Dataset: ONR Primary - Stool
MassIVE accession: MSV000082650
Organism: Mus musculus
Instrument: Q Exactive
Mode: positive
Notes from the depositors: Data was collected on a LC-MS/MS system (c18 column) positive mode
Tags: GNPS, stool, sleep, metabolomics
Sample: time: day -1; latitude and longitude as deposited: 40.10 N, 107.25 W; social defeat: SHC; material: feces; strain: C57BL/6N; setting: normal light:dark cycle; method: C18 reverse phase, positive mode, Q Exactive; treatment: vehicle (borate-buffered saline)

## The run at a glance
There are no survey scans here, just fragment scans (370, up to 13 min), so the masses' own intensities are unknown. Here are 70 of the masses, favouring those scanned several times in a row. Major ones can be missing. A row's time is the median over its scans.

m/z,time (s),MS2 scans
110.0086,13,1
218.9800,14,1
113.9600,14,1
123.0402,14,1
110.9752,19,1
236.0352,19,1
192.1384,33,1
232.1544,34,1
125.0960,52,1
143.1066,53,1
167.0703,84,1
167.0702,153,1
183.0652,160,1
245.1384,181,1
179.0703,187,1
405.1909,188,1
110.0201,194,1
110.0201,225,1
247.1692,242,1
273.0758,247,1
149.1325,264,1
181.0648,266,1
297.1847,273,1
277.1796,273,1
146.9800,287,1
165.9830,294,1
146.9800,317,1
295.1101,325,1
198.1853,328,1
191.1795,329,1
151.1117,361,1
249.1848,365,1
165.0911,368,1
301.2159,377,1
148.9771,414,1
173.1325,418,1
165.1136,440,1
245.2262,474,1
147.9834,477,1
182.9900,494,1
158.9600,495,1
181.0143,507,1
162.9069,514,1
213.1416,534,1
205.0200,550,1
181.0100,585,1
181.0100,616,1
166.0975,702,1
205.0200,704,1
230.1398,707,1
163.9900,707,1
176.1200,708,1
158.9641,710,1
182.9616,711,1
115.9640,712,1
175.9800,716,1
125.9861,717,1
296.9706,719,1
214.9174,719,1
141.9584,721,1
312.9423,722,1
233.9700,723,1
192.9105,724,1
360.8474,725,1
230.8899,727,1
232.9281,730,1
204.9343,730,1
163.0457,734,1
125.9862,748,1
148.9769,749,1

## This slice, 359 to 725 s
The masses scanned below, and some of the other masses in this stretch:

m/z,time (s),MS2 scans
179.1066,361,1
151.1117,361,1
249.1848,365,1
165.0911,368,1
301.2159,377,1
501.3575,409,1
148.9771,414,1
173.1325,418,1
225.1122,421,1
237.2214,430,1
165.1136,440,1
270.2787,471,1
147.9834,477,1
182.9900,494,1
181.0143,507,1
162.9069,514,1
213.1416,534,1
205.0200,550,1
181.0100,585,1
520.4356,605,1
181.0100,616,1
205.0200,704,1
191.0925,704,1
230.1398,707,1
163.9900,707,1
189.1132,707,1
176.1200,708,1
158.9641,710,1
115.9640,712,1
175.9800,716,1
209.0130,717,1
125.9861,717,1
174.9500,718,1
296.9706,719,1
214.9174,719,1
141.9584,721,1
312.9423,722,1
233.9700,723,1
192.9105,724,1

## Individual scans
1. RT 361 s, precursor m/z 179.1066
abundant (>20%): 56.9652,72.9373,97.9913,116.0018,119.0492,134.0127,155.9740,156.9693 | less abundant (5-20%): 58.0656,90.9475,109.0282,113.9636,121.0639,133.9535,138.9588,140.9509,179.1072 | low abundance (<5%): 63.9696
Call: Best ion formula, uncertain: C11H15O2+. This spectrum alone may not be enough to confirm it. Some main peaks are unassigned, so the spectrum may be mixed.

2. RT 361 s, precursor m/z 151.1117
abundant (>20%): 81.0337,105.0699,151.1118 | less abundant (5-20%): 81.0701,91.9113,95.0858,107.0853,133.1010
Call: Composition C10H15O+; not identified further.
Fragment ions:
- 151.1118 C10H15O+ (precursor)
- 133.1010 C10H13+
- 107.0853 C8H11+
- 105.0699 C8H9+
- 95.0858 C7H11+
- 81.0701 C6H9+
- 81.0337 C5H5O+

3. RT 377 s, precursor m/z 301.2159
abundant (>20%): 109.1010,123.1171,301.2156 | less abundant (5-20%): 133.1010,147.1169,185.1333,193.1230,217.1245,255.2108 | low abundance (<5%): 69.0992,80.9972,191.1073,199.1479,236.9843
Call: Composition C20H29O2+; not identified further.
Fragment ions:
- 301.2156 C20H29O2+ (precursor)
- 255.2108 C19H27+
- 199.1479 C15H19+
- 193.1230 C12H17O2+
- 191.1073 C12H15O2+
- 185.1333 C14H17+
- 147.1169 C11H15+
- 133.1010 C10H13+
- 123.1171 C9H15+
- 109.1010 C8H13+
- 80.9972 C4HO2+
Structure candidates for C20H28O2 [M+H]+, most likely first:
- Grandiflorenic acid, C=C1CC23CCC4C(C)(C(=O)O)CCCC4(C)C2=CCC1C3 12%
- C=C(C)C1=CC2=CCC3C(C)(C(=O)O)CCCC3(C)C2CC1 12%
- C=CC1=C2C=CC3C(C)(C(=O)O)CCCC3(C)C2CCC1C 7%
- C=C1CC2C1CC=C1C2CCC2C(C)(C(=O)O)CCCC12C 3%
- not listed 66%

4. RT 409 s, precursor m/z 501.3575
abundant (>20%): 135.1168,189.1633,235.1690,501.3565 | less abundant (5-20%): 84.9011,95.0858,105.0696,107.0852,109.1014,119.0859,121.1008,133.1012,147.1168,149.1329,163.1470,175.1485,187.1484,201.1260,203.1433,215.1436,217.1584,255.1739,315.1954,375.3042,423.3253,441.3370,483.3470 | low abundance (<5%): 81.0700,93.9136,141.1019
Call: Composition C31H49O5+; not identified further.
Fragment ions:
- 501.3565 C31H49O5+ (precursor)
- 483.3470 C31H47O4+
- 441.3370 C29H45O3+
- 423.3253 C29H43O2+
- 375.3042 C28H39+
- 315.1954 C20H27O3+
- 255.1739 C18H23O+
- 235.1690 C15H23O2+
- 217.1584 C15H21O+
- 215.1436 C15H19O+
- 203.1433 C14H19O+
- 189.1633 C14H21+
- 187.1484 C14H19+
- 175.1485 C13H19+
- 149.1329 C11H17+
- 147.1168 C11H15+
- 135.1168 C10H15+
- 133.1012 C10H13+
- 121.1008 C9H13+
- 119.0859 C9H11+
- 109.1014 C8H13+
- 107.0852 C8H11+
- 105.0696 C8H9+
- 95.0858 C7H11+
- 81.0700 C6H9+

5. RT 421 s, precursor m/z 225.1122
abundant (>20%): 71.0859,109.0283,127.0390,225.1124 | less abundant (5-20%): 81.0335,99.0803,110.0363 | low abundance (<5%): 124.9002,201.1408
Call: Likely formula C12H16O4 ([M+H]+, ion C12H17O4+).
Fragment ions:
- 225.1124 C12H17O4+ (precursor)
- 127.0390 C6H7O3+
- 110.0363 C6H6O2+•
- 109.0283 C6H5O2+
- 99.0803 C6H11O+
- 81.0335 C5H5O+
- 71.0859 C5H11+
Structure candidates for C12H16O4 [M+H]+, most likely first:
- 4-hydroxy-6-(2-oxoheptyl)pyran-2-one, CCCCCC(=O)Cc1cc(O)cc(=O)o1 19%
- CCCCCC(=O)OCc1cc(=O)cco1 (in silico) 6%
- (5-formylfuran-2-yl)methyl hexanoate, CCCCCC(=O)OCc1ccc(C=O)o1 4%
- not listed 71%

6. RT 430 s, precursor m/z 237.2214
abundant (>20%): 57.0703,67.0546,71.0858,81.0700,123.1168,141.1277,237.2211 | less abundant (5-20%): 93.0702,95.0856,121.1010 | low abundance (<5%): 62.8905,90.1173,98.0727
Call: Composition C16H29O+; not identified further.
Fragment ions:
- 237.2211 C16H29O+ (precursor)
- 141.1277 C9H17O+
- 123.1168 C9H15+
- 121.1010 C9H13+
- 95.0856 C7H11+
- 93.0702 C7H9+
- 81.0700 C6H9+
- 71.0858 C5H11+
- 67.0546 C5H7+
- 57.0703 C4H9+

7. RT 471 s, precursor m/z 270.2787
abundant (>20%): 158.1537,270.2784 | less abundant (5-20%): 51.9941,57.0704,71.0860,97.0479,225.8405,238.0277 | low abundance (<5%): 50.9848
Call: Likely formula C17H35NO ([M+H]+, ion C17H36NO+).
Fragment ions:
- 270.2784 C17H36NO+ (precursor)
- 158.1537 C9H20NO+
- 71.0860 C5H11+
- 57.0704 C4H9+
Structure candidates for C17H35NO [M+H]+, most likely first:
- N,N-bis(2-ethylhexyl)formamide, CCCCC(CC)CN(C=O)CC(CC)CCCC 28%
- N,N-dioctylformamide, CCCCCCCCN(C=O)CCCCCCCC 6%
- N-octylnonanamide, CCCCCCCCNC(=O)CCCCCCCC 4%
- not listed 62%

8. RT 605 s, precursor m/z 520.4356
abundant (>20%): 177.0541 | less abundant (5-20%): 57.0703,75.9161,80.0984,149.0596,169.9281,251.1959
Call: Likely formula C32H54O4 ([M+NH4]+, ion C32H58NO4+).
Fragment ions:
- 177.0541 C10H9O3+
- 149.0596 C9H9O2+
- 57.0703 C4H9+

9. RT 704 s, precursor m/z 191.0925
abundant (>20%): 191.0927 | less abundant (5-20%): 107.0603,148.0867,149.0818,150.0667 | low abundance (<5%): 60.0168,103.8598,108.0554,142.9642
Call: Composition C9H11N4O+; not identified further.
Fragment ions:
- 191.0927 C9H11N4O+ (precursor)
- 150.0667 C7H8N3O+
- 149.0818 C7H9N4+
- 148.0867 C8H10N3+
- 108.0554 C5H6N3+
- 107.0603 C6H7N2+

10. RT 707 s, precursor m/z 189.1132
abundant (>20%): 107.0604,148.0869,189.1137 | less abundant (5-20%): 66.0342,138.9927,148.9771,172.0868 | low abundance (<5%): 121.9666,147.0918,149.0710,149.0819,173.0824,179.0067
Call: Composition C10H13N4+; not identified further. This scan alone may not settle the call.
Fragment ions:
- 189.1137 C10H13N4+ (precursor)
- 173.0824 C9H9N4+
- 172.0868 C10H10N3+
- 148.0869 C8H10N3+
- 107.0604 C6H7N2+
- 66.0342 C4H4N+

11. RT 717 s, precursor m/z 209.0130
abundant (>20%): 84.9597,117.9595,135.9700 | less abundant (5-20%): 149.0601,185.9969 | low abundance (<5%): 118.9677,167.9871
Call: Reads as inorganic or metal-containing ion.

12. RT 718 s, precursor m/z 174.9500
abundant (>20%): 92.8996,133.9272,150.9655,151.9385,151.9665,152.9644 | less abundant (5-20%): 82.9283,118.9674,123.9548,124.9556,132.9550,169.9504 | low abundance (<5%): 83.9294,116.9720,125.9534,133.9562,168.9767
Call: Reads as inorganic or metal-containing ion.

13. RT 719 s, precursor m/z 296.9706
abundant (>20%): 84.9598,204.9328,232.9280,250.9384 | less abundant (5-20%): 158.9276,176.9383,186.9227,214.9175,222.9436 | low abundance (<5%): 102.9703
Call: Reads as inorganic or metal-containing ion.

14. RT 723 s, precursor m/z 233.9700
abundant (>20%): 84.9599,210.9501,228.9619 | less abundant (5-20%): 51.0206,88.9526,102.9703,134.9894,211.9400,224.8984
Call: Reads as inorganic or metal-containing ion.

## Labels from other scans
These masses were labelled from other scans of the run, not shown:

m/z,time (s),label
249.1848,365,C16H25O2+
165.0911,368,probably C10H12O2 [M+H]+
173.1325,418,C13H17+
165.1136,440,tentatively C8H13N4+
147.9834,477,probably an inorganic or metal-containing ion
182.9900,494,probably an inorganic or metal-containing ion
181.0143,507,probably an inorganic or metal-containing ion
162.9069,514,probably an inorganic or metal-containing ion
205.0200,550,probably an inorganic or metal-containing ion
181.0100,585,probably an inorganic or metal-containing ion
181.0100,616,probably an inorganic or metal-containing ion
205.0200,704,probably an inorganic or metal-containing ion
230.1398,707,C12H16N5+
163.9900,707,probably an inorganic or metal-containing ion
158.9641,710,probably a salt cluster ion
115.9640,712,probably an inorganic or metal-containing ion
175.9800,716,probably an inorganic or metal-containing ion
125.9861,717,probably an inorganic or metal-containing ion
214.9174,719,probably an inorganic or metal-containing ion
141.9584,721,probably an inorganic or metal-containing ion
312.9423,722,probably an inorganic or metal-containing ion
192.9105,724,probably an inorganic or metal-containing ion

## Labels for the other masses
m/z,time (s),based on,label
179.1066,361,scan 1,tentatively C11H15O2+ (the spectrum may be mixed)
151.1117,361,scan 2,C10H15O+
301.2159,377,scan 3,C20H29O2+
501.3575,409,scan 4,C31H49O5+
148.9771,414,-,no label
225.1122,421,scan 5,probably C12H16O4 [M+H]+
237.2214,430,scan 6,C16H29O+
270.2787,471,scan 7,probably C17H35NO [M+H]+
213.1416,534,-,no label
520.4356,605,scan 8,probably C32H54O4 [M+NH4]+
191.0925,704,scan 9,C9H11N4O+
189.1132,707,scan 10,probably C10H13N4+
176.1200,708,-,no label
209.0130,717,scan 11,probably an inorganic or metal-containing ion
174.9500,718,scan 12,probably an inorganic or metal-containing ion
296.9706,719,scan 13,probably an inorganic or metal-containing ion
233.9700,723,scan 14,probably an inorganic or metal-containing ion